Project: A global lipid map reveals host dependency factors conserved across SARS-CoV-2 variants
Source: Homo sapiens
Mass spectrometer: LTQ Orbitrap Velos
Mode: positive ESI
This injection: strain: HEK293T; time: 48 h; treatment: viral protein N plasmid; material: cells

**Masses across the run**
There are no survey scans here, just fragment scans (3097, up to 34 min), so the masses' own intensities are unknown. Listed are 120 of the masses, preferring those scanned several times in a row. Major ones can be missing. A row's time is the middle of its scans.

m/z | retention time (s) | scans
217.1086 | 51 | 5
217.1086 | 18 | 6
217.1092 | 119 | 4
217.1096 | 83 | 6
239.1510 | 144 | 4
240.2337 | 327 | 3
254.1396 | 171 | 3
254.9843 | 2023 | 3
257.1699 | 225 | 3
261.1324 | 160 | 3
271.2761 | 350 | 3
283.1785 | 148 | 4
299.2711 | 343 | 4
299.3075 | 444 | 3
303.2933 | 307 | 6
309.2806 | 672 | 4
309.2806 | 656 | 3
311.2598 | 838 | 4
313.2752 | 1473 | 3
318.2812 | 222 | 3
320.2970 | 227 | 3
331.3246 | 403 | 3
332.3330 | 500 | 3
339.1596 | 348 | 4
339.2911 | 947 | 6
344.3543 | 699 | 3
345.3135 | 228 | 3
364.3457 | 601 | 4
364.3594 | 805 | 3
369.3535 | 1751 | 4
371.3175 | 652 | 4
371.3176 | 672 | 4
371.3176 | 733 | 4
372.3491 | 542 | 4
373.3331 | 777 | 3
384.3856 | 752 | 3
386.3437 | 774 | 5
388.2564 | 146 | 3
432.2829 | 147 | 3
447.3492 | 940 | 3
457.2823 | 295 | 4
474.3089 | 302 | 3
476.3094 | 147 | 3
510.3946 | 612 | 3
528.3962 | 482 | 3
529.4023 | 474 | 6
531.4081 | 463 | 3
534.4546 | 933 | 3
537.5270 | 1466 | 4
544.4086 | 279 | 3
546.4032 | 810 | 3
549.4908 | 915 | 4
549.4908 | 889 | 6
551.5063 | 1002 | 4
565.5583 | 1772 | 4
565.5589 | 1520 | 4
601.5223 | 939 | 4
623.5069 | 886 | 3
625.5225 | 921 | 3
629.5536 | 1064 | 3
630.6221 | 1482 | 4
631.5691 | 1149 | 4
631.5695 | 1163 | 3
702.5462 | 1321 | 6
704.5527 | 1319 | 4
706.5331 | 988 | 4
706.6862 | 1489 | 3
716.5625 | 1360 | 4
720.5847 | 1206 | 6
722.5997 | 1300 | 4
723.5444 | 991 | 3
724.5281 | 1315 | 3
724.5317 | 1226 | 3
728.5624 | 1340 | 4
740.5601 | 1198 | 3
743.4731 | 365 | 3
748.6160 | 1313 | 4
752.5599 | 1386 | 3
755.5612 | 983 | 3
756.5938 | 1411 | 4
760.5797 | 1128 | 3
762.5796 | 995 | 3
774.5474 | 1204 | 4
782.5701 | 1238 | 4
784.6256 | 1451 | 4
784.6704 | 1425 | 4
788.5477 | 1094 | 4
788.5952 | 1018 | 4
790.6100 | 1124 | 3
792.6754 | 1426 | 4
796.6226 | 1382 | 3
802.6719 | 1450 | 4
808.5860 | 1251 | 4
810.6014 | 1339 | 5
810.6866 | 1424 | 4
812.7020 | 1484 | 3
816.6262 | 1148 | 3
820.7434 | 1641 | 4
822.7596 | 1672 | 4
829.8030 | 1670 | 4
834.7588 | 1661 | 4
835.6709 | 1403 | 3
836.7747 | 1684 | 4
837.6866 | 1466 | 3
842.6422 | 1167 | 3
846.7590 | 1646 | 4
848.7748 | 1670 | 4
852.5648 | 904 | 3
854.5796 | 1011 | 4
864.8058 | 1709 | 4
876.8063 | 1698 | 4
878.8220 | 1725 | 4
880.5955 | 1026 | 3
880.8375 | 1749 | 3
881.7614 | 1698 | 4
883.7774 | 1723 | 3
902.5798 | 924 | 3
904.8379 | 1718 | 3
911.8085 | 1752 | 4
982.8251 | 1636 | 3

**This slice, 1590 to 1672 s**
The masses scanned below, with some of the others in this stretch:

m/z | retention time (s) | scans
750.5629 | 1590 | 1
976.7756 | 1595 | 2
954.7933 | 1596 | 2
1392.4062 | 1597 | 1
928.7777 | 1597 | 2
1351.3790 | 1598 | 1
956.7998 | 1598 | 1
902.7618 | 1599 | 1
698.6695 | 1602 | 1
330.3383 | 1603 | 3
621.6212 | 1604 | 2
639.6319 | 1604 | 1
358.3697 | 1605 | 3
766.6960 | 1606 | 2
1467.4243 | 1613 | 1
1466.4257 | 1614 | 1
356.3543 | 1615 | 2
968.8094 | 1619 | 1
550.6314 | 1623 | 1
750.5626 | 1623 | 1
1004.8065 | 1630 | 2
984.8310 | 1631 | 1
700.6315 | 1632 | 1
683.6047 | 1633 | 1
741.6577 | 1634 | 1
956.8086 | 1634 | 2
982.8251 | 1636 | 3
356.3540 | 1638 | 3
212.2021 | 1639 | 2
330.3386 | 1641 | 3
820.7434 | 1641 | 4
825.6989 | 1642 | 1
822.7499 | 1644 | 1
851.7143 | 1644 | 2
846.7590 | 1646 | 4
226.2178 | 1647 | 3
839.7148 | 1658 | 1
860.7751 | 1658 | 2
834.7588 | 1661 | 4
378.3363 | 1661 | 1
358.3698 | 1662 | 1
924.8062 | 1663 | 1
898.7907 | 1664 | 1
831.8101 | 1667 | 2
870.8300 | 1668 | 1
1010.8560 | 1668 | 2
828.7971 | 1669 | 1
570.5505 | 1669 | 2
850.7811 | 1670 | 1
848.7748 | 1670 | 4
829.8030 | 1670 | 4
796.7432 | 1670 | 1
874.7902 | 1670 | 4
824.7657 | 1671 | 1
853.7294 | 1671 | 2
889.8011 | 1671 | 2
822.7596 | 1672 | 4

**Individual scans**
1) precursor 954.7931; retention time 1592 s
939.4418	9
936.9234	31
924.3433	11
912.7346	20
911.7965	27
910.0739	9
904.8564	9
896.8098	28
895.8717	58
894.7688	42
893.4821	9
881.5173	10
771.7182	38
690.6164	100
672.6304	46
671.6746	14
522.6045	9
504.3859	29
Tentative composition C56H109NO8P+. Another ion of the same compound would help confirm this.

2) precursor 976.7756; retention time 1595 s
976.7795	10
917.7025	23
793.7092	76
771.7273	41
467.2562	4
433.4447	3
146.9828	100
Tentatively the lipid PC 48:2 (C56H108NO8P, [M+Na]+). (p = 0.61).
Annotated peaks:
  976.7795 precursor
  917.7025 C53H99NaO8P+
  771.7273 C51H95O4+
  467.2562 C23H41NaO6P+
  146.9828 C2H5NaO4P+

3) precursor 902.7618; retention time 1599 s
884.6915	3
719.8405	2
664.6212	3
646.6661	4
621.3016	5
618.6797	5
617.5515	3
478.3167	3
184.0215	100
Tentative composition C52H105NO8P+. A better scan would help confirm this.

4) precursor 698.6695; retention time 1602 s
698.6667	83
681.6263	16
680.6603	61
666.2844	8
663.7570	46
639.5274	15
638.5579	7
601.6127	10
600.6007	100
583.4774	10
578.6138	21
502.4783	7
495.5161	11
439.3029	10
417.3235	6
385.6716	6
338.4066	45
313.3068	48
Tentative composition C43H88NO5+.

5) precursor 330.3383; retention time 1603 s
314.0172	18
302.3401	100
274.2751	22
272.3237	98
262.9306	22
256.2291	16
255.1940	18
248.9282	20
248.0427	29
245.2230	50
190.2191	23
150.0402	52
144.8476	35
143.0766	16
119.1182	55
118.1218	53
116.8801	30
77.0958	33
Tentative composition C20H44NO2+. Some main peaks are unassigned, so the spectrum may be mixed.

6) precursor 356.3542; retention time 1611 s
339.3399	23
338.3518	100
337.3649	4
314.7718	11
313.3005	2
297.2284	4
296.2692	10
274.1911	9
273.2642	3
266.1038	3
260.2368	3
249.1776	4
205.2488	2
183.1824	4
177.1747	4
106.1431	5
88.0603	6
Tentative composition C22H46NO2+. Some main peaks are unassigned, so the spectrum may be mixed.

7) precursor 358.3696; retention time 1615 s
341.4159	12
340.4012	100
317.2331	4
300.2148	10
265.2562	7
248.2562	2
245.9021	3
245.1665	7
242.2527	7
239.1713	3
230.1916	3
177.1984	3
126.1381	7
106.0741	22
Tentative composition C22H48NO2+.

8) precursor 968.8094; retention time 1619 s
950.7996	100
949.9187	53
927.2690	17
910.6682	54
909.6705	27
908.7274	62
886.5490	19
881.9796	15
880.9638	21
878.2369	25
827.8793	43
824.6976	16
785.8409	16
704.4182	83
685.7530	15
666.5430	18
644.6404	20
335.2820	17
Tentative composition C57H111NO8P+.

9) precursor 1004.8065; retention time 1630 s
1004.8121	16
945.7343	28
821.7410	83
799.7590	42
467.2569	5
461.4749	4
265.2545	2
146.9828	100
Ion C58H112NNaO8P+, likely [M+Na]+ of C58H112NO8P; structure open. (p = 0.96). Class: Glycerophospholipids.
Annotated peaks:
  1004.8121 precursor
  945.7343 C55H103NaO8P+
  799.7590 C53H99O4+
  146.9828 C2H5NaO4P+

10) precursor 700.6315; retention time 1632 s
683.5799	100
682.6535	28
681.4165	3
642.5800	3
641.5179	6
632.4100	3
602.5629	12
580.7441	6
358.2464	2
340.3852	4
Tentative composition C42H86NO4S+. A better scan would help confirm this. Some main peaks are unassigned, so the spectrum may be mixed.

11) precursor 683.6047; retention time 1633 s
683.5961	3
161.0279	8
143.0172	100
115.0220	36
Tentative composition C42H83O4S+. (p = 0.76).
Annotated peaks:
  161.0279 C6H9O3S+
  143.0172 C6H7O2S+
  115.0220 C5H7OS+

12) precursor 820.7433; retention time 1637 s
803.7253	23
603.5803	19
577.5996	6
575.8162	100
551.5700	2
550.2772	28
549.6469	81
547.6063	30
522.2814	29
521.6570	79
Tentative composition C51H98NO6+.

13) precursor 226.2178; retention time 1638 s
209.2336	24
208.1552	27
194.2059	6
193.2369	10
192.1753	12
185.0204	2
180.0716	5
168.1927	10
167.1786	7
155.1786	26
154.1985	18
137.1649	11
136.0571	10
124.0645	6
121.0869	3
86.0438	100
Tentative composition C14H28NO+. A better scan would help confirm this. Some main peaks are unassigned, so the spectrum may be mixed.

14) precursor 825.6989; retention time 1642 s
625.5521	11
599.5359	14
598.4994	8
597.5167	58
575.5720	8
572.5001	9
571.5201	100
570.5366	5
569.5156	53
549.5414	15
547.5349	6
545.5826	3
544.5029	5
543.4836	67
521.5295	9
Composition C51H94NaO6+; not identified further. A better scan would help confirm this.

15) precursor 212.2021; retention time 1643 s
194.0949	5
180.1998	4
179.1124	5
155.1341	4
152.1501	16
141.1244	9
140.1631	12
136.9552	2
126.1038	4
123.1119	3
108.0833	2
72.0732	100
Tentative composition C13H26NO+. A better scan would help confirm this. Some main peaks are unassigned, so the spectrum may be mixed.

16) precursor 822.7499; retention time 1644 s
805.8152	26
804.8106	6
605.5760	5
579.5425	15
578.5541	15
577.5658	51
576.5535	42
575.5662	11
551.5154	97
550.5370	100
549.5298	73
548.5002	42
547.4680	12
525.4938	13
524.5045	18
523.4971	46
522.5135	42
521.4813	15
Tentative composition C51H98NO6+. The selected precursor is its M+2 isotope peak.

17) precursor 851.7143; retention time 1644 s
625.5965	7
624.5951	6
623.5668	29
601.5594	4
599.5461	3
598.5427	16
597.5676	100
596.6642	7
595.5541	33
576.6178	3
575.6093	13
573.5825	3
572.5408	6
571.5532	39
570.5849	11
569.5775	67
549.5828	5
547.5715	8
Composition C53H96NaO6+; not identified further. A better scan would help confirm this. Some main peaks are unassigned, so the spectrum may be mixed.

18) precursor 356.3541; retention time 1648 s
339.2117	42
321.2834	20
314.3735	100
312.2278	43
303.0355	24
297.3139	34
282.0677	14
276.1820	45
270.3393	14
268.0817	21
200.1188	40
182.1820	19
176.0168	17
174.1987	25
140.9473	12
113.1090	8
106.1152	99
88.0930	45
Tentative composition C22H46NO2+. Some main peaks are unassigned, so the spectrum may be mixed.

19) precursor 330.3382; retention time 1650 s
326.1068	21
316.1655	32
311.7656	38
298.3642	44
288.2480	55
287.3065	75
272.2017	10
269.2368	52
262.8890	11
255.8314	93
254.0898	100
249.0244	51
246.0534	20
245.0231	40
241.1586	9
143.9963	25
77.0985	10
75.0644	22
Tentative composition C20H44NO2+. Some main peaks are unassigned, so the spectrum may be mixed.

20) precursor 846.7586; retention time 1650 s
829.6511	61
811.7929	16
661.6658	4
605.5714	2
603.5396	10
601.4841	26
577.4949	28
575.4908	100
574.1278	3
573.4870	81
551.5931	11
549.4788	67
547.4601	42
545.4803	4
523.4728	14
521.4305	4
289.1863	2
Composition C53H100NO6+; not identified further.

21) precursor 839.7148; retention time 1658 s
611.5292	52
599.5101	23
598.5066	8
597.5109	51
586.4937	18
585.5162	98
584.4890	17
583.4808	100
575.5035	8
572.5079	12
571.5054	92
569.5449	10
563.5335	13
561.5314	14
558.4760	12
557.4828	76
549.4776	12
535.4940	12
Composition C52H96NaO6+; not identified further. Another ion of the same compound would help confirm this.

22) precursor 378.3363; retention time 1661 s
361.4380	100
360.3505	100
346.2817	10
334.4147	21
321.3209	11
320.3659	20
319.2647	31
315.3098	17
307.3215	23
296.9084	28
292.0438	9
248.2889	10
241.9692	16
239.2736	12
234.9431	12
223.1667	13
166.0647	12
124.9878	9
Composition C22H45NNaO2+; not identified further. Another ion of the same compound would help confirm this. Some main peaks are unassigned, so the spectrum may be mixed.

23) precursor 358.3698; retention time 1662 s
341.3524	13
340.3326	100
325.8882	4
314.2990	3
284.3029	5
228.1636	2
Tentative composition C22H48NO2+.

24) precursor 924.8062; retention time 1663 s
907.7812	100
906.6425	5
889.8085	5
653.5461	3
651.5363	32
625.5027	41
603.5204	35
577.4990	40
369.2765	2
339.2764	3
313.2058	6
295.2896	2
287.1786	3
Composition C59H106NO6+; not identified further. A better scan would help confirm this.

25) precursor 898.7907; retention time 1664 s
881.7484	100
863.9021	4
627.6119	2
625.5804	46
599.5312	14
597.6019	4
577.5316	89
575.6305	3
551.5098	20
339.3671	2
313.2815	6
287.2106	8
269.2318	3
Composition C57H104NO6+; not identified further.

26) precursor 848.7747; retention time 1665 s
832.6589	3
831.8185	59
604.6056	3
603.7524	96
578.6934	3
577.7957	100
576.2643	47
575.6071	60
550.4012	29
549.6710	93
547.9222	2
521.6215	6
Tentative composition C53H102NO6+. Some main peaks are unassigned, so the spectrum may be mixed.

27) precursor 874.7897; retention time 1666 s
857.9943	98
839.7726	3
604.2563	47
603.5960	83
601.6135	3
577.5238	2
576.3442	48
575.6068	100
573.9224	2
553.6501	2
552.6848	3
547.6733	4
Tentative composition C55H104NO6+. Some main peaks are unassigned, so the spectrum may be mixed.

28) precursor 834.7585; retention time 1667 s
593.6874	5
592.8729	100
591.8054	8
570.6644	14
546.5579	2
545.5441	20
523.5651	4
Tentative composition C52H100NO6+. A better scan would help confirm this. Some main peaks are unassigned, so the spectrum may be mixed.

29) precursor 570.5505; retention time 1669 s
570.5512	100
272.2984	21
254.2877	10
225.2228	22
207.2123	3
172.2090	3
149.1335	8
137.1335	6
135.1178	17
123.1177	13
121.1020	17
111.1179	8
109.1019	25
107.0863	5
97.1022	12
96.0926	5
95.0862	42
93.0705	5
Fragments with one fitting formula: 149.1335 C11H17+, 137.1335 C10H17+, 135.1178 C10H15+, 123.1177 C9H15+, 121.1020 C9H13+, 111.1179 C8H15+, 109.1019 C8H13+, 107.0863 C8H11+, 97.1022 C7H13+, 95.0862 C7H11+, 93.0705 C7H9+. Formula: undetermined. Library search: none.

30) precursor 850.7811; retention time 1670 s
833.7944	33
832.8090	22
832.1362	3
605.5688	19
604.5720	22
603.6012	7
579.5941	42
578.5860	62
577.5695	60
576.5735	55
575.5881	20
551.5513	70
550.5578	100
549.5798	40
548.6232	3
Tentative composition C53H102NO6+. The selected precursor is its M+2 isotope peak.

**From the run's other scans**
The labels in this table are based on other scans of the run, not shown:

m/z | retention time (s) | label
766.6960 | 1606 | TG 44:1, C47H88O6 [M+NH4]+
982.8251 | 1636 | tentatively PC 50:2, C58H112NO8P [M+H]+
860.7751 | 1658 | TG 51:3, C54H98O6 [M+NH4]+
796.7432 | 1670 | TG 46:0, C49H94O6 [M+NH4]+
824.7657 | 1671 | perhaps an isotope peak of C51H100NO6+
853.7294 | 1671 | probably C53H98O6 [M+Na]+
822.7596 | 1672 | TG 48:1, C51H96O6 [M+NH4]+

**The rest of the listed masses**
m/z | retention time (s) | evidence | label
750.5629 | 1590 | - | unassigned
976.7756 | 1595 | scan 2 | tentatively PC 48:2, C56H108NO8P [M+Na]+
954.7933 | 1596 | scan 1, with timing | probably [M+H]+ of the molecule that gives 976.7756 (tentatively PC 48:2)
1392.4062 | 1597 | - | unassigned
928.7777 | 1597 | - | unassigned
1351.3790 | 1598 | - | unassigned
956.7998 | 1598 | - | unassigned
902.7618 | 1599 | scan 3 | tentatively C52H105NO8P+
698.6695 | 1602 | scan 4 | tentatively C43H88NO5+
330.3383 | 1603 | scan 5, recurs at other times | tentatively C20H44NO2+ (the spectrum may be mixed) (perhaps background, or a peak's tail)
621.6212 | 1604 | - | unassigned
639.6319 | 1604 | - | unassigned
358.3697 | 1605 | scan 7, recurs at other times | tentatively C22H48NO2+ (perhaps background, or a peak's tail)
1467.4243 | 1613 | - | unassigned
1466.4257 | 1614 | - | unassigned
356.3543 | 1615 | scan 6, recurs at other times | tentatively C22H46NO2+ (the spectrum may be mixed) (perhaps background, or a peak's tail)
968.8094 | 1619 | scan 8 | tentatively C57H111NO8P+
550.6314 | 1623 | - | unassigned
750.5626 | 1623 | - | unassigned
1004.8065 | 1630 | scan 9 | probably C58H112NO8P [M+Na]+
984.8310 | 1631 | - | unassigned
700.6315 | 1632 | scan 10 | tentatively C42H86NO4S+ (the spectrum may be mixed)
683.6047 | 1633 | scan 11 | tentatively C42H83O4S+
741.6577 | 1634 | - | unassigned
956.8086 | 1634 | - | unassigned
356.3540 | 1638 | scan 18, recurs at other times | tentatively C22H46NO2+ (the spectrum may be mixed) (perhaps background, or a peak's tail)
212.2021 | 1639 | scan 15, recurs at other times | tentatively C13H26NO+ (the spectrum may be mixed) (perhaps background, or a peak's tail)
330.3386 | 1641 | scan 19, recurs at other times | tentatively C20H44NO2+ (the spectrum may be mixed) (perhaps background, or a peak's tail)
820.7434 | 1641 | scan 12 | tentatively C51H98NO6+
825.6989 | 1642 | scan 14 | probably C51H94NaO6+
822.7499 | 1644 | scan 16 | perhaps an isotope peak of C51H98NO6+
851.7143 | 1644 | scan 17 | probably C53H96NaO6+ (the spectrum may be mixed)
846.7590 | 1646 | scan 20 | probably C53H100NO6+
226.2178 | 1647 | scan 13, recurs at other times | tentatively C14H28NO+ (the spectrum may be mixed) (perhaps background, or a peak's tail)
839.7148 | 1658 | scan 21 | probably C52H96NaO6+
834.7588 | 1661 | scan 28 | tentatively C52H100NO6+ (the spectrum may be mixed)
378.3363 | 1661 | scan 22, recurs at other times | probably C22H45NNaO2+ (the spectrum may be mixed) (perhaps background, or a peak's tail)
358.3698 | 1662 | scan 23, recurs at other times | tentatively C22H48NO2+ (perhaps background, or a peak's tail)
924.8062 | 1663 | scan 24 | probably C59H106NO6+
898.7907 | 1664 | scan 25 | probably C57H104NO6+
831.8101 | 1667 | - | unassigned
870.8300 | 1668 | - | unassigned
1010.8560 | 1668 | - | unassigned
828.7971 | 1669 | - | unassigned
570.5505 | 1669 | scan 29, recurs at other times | unassigned (perhaps background, or a peak's tail)
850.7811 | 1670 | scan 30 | perhaps an isotope peak of C53H102NO6+
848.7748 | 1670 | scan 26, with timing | probably [M+NH4]+ of the molecule that gives 853.7294 (C53H98O6)
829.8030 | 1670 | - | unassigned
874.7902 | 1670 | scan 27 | tentatively C55H104NO6+ (the spectrum may be mixed)
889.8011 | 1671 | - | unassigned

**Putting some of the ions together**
- At 1595 s, 2 masses probably come from one molecule, tentatively PC 48:2 (C56H108NO8P): 976.7756 [M+Na]+ and 954.7933 [M+H]+.
- At 1671 s, 2 masses probably come from one molecule, C53H98O6: 853.7294 [M+Na]+ and 848.7748 [M+NH4]+.